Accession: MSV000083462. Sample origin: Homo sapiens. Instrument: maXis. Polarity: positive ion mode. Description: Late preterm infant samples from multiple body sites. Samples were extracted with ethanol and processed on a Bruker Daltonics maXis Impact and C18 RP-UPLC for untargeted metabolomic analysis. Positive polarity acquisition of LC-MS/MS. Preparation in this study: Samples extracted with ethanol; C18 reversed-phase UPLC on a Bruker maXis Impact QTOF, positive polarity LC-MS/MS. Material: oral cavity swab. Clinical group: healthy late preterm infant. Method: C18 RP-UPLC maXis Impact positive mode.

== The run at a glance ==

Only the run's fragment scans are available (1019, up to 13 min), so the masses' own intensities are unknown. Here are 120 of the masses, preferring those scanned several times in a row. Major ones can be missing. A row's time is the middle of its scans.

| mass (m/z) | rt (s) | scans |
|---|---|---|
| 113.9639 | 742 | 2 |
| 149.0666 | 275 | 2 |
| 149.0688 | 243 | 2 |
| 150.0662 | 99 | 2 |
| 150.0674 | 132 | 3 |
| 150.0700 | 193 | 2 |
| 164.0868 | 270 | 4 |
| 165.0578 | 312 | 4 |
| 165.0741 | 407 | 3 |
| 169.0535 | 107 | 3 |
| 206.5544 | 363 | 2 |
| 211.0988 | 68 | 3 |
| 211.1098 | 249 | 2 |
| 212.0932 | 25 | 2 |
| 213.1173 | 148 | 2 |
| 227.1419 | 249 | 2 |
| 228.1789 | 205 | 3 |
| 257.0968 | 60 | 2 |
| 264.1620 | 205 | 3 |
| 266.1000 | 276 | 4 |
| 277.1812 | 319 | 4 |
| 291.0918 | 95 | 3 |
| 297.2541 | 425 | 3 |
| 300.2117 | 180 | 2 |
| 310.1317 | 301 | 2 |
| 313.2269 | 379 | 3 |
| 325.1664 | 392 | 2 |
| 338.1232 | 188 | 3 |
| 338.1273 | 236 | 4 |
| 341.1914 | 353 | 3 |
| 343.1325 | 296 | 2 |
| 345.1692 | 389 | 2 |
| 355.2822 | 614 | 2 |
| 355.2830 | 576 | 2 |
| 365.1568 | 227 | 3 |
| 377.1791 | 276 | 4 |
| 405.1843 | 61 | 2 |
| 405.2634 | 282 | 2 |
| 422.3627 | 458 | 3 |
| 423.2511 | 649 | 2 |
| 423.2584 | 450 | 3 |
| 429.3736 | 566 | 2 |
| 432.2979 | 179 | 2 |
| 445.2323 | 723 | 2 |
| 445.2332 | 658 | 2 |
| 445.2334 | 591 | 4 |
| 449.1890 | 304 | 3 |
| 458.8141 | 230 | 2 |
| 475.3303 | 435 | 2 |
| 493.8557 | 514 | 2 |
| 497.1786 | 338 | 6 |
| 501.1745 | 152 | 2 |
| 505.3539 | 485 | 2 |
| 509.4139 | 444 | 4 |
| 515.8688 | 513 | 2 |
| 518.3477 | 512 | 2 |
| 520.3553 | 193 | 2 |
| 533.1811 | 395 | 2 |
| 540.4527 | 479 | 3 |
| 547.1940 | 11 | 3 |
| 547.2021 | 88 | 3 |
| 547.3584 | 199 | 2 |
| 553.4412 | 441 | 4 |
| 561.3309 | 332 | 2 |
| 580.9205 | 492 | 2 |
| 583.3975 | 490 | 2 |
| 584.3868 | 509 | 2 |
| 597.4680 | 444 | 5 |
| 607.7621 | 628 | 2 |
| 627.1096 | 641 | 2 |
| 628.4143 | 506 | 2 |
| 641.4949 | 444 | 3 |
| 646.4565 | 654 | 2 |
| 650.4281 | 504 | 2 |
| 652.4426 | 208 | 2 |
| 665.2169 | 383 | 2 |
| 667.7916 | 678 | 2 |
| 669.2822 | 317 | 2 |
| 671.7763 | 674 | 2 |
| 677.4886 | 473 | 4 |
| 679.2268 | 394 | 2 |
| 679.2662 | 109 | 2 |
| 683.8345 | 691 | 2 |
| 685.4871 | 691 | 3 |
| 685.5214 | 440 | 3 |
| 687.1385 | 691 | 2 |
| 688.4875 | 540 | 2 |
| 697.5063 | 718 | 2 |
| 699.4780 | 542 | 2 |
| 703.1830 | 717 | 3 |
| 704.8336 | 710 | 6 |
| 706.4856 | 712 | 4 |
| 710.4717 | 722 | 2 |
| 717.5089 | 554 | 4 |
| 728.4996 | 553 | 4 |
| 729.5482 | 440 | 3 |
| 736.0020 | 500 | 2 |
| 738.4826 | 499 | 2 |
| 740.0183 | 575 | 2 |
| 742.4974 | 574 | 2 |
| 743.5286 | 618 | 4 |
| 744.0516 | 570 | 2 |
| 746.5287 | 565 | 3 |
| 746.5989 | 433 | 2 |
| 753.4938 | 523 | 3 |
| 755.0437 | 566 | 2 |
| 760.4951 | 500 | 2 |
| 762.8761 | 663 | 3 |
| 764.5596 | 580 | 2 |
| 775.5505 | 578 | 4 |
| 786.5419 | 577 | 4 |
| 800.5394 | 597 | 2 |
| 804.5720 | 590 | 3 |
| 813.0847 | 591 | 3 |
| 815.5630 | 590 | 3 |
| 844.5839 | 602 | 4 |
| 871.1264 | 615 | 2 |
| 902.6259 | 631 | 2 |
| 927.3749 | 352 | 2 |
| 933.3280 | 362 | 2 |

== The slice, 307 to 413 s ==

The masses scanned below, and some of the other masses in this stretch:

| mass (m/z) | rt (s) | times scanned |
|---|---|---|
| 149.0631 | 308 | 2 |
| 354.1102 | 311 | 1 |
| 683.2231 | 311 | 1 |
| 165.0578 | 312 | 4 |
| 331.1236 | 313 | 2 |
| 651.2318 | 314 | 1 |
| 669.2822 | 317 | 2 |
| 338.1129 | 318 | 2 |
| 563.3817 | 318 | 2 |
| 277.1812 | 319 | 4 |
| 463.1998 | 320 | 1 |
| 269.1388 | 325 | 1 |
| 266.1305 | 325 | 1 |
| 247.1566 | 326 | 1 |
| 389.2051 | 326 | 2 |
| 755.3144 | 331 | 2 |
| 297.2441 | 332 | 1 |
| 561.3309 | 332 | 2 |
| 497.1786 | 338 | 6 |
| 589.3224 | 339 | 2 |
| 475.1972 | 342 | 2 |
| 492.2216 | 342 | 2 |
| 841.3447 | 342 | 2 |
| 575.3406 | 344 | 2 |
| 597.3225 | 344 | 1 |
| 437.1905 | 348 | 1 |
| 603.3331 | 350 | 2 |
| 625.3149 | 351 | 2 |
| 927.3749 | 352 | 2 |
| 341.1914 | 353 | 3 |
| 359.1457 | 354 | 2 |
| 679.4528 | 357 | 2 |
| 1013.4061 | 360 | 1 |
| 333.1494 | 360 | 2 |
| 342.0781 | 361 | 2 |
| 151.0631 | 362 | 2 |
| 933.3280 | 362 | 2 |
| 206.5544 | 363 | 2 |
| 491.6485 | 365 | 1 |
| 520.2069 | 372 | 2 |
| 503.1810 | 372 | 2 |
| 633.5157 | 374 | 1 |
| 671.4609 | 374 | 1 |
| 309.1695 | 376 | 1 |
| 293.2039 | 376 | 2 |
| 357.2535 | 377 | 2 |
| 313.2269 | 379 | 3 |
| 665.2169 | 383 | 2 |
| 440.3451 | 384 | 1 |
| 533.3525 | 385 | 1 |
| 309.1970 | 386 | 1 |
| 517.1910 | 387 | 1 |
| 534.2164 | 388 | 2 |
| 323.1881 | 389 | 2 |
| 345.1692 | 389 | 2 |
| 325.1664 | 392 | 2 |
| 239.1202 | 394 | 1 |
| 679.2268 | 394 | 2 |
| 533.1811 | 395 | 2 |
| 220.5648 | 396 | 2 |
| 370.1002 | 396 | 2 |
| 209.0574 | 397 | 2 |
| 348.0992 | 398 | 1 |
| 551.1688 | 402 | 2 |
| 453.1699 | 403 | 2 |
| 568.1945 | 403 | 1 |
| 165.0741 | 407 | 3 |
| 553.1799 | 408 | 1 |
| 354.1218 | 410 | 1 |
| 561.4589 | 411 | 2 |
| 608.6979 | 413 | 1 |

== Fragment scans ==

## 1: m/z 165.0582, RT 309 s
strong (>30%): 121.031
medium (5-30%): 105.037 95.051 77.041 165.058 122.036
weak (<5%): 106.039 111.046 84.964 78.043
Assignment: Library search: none. Tentative formulas, best first: C6H13O3S+, score 0.81. The first would be C6H12O3S as [M+H]+. If C6H13O3S+: peaks explained: 121.031 C4H9O2S+, 105.037 C4H9OS+, 95.051 C6H7O+, 77.041 C3H9S+. Mass differences fit C2H4O2 to 105.037.

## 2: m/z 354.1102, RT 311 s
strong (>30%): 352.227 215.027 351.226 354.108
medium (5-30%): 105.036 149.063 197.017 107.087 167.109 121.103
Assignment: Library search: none. Formula: undetermined. Low-mass fragments fit 107.087 C8H11+.

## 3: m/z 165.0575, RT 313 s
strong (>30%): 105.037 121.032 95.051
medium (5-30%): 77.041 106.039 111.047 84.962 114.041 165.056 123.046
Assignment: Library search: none. Tentative formulas, best first: C6H13O3S+, score 0.56. The first would be C6H12O3S as [M+H]+. If C6H13O3S+: assigned ions: 123.046 C4H11O2S+, 121.032 C4H9O2S+, 105.037 C4H9OS+, 95.051 C6H7O+. Mass differences fit C2H4O2 to 105.037.

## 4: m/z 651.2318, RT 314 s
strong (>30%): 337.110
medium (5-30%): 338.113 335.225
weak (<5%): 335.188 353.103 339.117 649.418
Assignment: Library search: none. Tentative formulas, best first: C31H39O15+, score 0.29.

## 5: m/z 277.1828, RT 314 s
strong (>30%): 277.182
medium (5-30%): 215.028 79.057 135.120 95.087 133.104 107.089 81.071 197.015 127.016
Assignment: Composition C17H25O3+; not identified further. This scan alone may not settle the call.

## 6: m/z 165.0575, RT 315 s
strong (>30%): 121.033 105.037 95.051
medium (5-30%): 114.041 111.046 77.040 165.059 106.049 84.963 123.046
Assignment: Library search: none. Tentative formulas, best first: C6H13O3S+, score 0.48. Mass differences fit C2H4O2 to 105.037. Low-mass fragments fit 95.051 C6H7O+.

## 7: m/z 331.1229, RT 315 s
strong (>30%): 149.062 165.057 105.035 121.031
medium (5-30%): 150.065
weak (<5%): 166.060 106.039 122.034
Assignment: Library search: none. Tentative formulas, best first: C16H19N4O2S+, score 0.50.

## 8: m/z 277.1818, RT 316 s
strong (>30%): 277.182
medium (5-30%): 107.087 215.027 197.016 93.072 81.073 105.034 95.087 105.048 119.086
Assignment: Composition C17H25O3+; not identified further. This scan alone may not settle the call.

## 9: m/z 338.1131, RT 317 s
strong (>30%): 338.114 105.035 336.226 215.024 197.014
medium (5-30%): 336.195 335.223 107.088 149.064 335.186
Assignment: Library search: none. Formula: undetermined.

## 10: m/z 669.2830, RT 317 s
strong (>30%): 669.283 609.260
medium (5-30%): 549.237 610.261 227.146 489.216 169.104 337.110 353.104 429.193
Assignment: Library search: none. Formula: undetermined. Mass differences fit C2H4O2 to 609.260, C6H12O6 to 489.216.

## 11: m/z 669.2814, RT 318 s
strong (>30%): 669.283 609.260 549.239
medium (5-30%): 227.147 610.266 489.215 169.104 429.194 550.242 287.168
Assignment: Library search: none. Formula: undetermined. Mass differences fit C2H4O2 to 609.260, C6H12O6 to 489.215.

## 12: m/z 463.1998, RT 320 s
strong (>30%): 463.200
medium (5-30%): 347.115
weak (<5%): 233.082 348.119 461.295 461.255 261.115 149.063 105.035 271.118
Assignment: Ion formula probably C22H32NaO9+. This scan alone may not settle the call. Estimated probability 0.72.
Peak formulas, by exact mass: m/z 347.115 C16H20NaO7+; m/z 261.115 C15H17O4+; m/z 233.082 C13H13O4+; m/z 105.035 C7H5O+

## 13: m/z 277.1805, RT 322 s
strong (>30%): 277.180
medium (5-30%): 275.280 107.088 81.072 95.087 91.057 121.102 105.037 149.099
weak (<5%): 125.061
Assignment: Ion formula probably C17H25O3+. This scan alone may not settle the call.

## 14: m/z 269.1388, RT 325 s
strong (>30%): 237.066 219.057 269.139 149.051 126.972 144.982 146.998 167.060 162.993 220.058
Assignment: Probably not a sample metabolite as such: calcium adduct ion, CaC8H25N2O5+. Estimated probability 0.68.

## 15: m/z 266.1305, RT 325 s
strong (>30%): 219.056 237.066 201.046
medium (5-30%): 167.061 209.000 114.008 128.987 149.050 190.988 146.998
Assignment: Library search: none. Formula: undetermined.

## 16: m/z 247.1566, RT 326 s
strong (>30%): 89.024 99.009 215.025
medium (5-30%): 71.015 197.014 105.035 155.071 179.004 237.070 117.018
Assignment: Ion C12H23O5+, likely [M+H]+ of C12H22O5; structure open. This scan alone may not settle the call. Estimated probability 0.83.
Peak formulas, by exact mass: m/z 117.018 C4H5O4+; m/z 105.035 C7H5O+; m/z 99.009 C4H3O3+; m/z 89.024 C3H5O3+; m/z 71.015 C3H3O2+
Ranked candidates for C12H22O5 [M+H]+: dibutyl (s)-malate, CCCCOC(=O)CC(O)C(=O)OCCCC 10%; not listed 90%

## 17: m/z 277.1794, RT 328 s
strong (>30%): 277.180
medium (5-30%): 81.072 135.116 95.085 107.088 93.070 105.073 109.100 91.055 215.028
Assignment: Ion formula probably C17H25O3+. Estimated probability 0.79.
Peak formulas, by exact mass: m/z 277.180 precursor; m/z 135.116 C10H15+; m/z 109.100 C8H13+; m/z 95.085 C7H11+; m/z 93.070 C7H9+; m/z 91.055 C7H7+; m/z 81.072 C6H9+
Ranked candidates for C17H24O3 [M+H]+: C=C1OC(C)(CCC23CC4CC(CC(C4)C2)C3)OC1=O 17%; C=C1OC(C)(CCC2C3CC4CC(C3)CC2C4)OC1=O 6%; CC(=CCOCc1ccccc1)CCC(O)C1(C)CO1 6%; C=C1OC(CC)(CC2C3CC4CC(C3)CC2C4)OC1=O 3%; not listed 68%

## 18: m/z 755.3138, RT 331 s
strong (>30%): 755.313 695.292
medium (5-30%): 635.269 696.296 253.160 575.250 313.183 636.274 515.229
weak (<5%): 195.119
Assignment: Ion formula probably C34H52NaO17+. Estimated probability 0.67.
Peak formulas, by exact mass: m/z 755.313 precursor; m/z 575.250 C28H40NaO11+; m/z 253.160 C18H21O+; m/z 195.119 C15H15+

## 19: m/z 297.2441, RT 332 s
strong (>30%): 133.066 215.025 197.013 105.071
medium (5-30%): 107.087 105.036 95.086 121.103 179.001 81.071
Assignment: Ion formula probably C18H33O3+. Estimated probability 0.75.
Peak formulas, by exact mass: m/z 133.066 C9H9O+; m/z 121.103 C9H13+; m/z 107.087 C8H11+; m/z 105.071 C8H9+; m/z 95.086 C7H11+; m/z 81.071 C6H9+

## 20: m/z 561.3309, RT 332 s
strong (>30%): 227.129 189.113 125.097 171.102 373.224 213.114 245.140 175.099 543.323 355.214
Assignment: Ion formula probably C28H49O11+.
Peak formulas, by exact mass: m/z 543.323 C28H47O10+; m/z 373.224 C19H33O7+; m/z 355.214 C19H31O6+; m/z 245.140 C12H21O5+; m/z 227.129 C12H19O4+; m/z 213.114 C11H17O4+; m/z 189.113 C9H17O4+; m/z 175.099 C8H15O4+; m/z 171.102 C9H15O3+; m/z 125.097 C8H13O+

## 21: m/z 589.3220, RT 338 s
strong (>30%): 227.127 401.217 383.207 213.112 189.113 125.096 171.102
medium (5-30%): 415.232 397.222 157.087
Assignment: Ion formula probably C29H49O12+.
Peak formulas, by exact mass: m/z 415.232 C21H35O8+; m/z 401.217 C20H33O8+; m/z 397.222 C21H33O7+; m/z 383.207 C20H31O7+; m/z 227.127 C12H19O4+; m/z 213.112 C11H17O4+; m/z 189.113 C9H17O4+; m/z 171.102 C9H15O3+; m/z 157.087 C8H13O3+; m/z 125.096 C8H13O+

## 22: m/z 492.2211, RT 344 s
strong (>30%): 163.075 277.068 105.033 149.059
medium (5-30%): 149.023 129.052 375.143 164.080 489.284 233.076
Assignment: Ion C25H34NO9+, likely [M+NH4]+ of C25H30O9; structure open. Estimated probability 0.83. Class: Benzene and substituted derivatives. Another ion of the same compound would help confirm this.
Peak formulas, by exact mass: m/z 375.143 C20H23O7+; m/z 277.068 C14H13O6+; m/z 163.075 C10H11O2+; m/z 149.059 C9H9O2+; m/z 149.023 C8H5O3+; m/z 105.033 C7H5O+

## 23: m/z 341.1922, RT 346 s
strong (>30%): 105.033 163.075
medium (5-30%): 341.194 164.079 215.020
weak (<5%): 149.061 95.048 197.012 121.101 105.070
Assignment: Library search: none. Tentative formulas, best first: C13H29N2O8+, score 0.18.

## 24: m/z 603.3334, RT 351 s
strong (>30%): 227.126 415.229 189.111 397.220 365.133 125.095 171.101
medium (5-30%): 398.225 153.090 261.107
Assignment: Ion formula probably C30H51O12+.
Peak formulas, by exact mass: m/z 415.229 C21H35O8+; m/z 397.220 C21H33O7+; m/z 227.126 C12H19O4+; m/z 189.111 C9H17O4+; m/z 171.101 C9H15O3+; m/z 153.090 C9H13O2+; m/z 125.095 C8H13O+

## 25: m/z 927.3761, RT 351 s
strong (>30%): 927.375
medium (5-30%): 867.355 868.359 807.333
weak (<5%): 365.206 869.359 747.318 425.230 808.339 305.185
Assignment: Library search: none. Formula: undetermined. Mass differences fit C2H4O2 to 867.355, C6H12O6 to 747.318.

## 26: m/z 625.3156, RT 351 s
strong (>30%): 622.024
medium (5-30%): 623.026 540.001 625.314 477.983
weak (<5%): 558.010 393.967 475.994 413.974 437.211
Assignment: Ion formula probably C30H50NaO12+. This scan alone may not settle the call. Some main peaks are unassigned, so the spectrum may be mixed.

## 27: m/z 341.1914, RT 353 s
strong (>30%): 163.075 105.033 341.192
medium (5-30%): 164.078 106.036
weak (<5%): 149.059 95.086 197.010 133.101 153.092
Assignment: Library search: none. Tentative formulas, best first: C13H29N2O8+, score 0.15.

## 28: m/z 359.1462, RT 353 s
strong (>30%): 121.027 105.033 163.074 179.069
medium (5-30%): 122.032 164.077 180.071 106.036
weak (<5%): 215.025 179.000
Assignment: Ion C20H23O6+, likely [M+H]+ of C20H22O6; structure open. Estimated probability 0.86. Class: Benzene and substituted derivatives. This scan alone may not settle the call.
Peak formulas, by exact mass: m/z 179.069 C10H11O3+; m/z 163.074 C10H11O2+; m/z 121.027 C7H5O2+; m/z 105.033 C7H5O+

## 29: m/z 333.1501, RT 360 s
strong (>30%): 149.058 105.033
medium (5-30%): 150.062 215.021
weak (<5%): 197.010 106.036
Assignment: [M+NH4]+ of C18H18O5; best candidate, uncertain: Diethylene glycol dibenzoate, O=C(OCCOCCOC(=O)c1ccccc1)c1ccccc1. What was isolated is the M+1 isotope of that ion. Estimated probability 0.52.

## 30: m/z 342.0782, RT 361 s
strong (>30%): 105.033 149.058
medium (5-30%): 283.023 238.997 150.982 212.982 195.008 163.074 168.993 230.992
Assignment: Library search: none. Formula: undetermined.

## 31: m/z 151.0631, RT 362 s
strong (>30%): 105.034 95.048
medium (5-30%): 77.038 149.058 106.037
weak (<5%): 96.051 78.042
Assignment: Ion C6H7N4O+, likely [M+H]+ of C6H6N4O; structure open. This scan alone may not settle the call. Estimated probability 0.84.

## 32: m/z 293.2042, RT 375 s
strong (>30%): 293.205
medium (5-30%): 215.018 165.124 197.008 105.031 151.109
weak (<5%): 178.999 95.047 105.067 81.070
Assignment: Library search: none. Formula: undetermined.

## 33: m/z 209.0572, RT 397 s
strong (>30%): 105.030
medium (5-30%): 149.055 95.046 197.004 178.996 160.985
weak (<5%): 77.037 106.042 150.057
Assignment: The ion at 105.030 would be the monomer if this is a proton-bound dimer. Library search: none. Tentative formulas, best first: C9H9N2O4+, score 0.48.

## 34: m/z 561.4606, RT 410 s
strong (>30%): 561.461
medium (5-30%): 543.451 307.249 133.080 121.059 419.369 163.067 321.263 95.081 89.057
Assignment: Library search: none. Formula: undetermined. Mass differences fit H2O to 543.451.

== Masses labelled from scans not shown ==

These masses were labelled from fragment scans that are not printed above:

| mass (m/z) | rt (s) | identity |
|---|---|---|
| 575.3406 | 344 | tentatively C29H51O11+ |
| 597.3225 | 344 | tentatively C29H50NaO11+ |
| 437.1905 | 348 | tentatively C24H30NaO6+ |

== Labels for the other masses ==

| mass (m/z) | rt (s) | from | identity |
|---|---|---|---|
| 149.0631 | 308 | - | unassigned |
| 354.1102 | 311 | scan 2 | unassigned |
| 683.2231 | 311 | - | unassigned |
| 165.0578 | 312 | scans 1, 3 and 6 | unassigned |
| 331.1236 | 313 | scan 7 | unassigned |
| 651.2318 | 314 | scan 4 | unassigned |
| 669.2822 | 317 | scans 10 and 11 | unassigned |
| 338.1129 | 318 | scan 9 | unassigned |
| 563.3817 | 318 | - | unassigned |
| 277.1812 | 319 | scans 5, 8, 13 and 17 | probably C17H25O3+ |
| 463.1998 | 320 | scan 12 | tentatively C22H32NaO9+ |
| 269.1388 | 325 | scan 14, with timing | probably [M+Na]+ of the molecule that gives 247.1566 (C12H22O5) |
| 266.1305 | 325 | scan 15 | unassigned |
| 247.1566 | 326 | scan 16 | probably C12H22O5 [M+H]+ |
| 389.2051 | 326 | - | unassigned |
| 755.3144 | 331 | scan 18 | tentatively C34H52NaO17+ |
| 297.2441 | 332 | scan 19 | tentatively C18H33O3+ |
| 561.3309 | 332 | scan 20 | tentatively C28H49O11+ |
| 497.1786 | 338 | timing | probably [M+Na]+ of the molecule that gives 492.2216 (C25H30O9) |
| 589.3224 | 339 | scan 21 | tentatively C29H49O12+ |
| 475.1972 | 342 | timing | probably [M+H]+ of the molecule that gives 492.2216 (C25H30O9) |
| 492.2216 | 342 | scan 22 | probably C25H30O9 [M+NH4]+ |
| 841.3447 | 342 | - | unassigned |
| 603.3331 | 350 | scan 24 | tentatively C30H51O12+ |
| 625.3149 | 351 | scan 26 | tentatively C30H50NaO12+ (the spectrum may be mixed) |
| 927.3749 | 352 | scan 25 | unassigned |
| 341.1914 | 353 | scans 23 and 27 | unassigned |
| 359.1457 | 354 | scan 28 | probably C20H22O6 [M+H]+ |
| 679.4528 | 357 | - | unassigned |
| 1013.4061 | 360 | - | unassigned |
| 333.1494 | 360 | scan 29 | perhaps an isotope peak of C18H22NO5+ |
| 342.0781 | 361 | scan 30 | unassigned |
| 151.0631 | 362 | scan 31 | probably C6H6N4O [M+H]+ |
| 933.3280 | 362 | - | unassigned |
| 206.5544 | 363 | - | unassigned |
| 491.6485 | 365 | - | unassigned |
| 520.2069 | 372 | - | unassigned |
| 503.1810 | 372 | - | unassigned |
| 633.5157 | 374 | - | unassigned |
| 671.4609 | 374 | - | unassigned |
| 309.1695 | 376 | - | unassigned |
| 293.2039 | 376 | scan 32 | unassigned |
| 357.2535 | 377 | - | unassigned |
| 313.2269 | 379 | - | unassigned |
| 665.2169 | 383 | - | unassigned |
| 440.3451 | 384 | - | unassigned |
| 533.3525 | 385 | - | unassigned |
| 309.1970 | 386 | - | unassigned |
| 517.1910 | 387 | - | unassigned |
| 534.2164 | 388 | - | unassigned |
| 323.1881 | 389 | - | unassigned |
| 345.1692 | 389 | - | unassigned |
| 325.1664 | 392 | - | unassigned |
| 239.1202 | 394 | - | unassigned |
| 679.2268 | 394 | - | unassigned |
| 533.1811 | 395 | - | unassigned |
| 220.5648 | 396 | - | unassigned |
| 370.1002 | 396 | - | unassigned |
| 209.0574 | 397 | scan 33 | unassigned |
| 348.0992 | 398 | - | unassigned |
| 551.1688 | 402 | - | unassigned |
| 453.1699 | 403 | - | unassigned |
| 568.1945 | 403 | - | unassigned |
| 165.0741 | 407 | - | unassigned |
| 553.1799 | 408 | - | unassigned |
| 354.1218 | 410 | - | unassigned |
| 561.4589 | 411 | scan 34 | unassigned |
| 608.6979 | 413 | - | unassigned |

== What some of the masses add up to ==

- At 326 s, 2 masses probably come from one molecule, C12H22O5: 247.1566 [M+H]+ and 269.1388 [M+Na]+.
- At 342 s, 3 masses probably come from one molecule, C25H30O9: 492.2216 [M+NH4]+, 475.1972 [M+H]+ and 497.1786 [M+Na]+.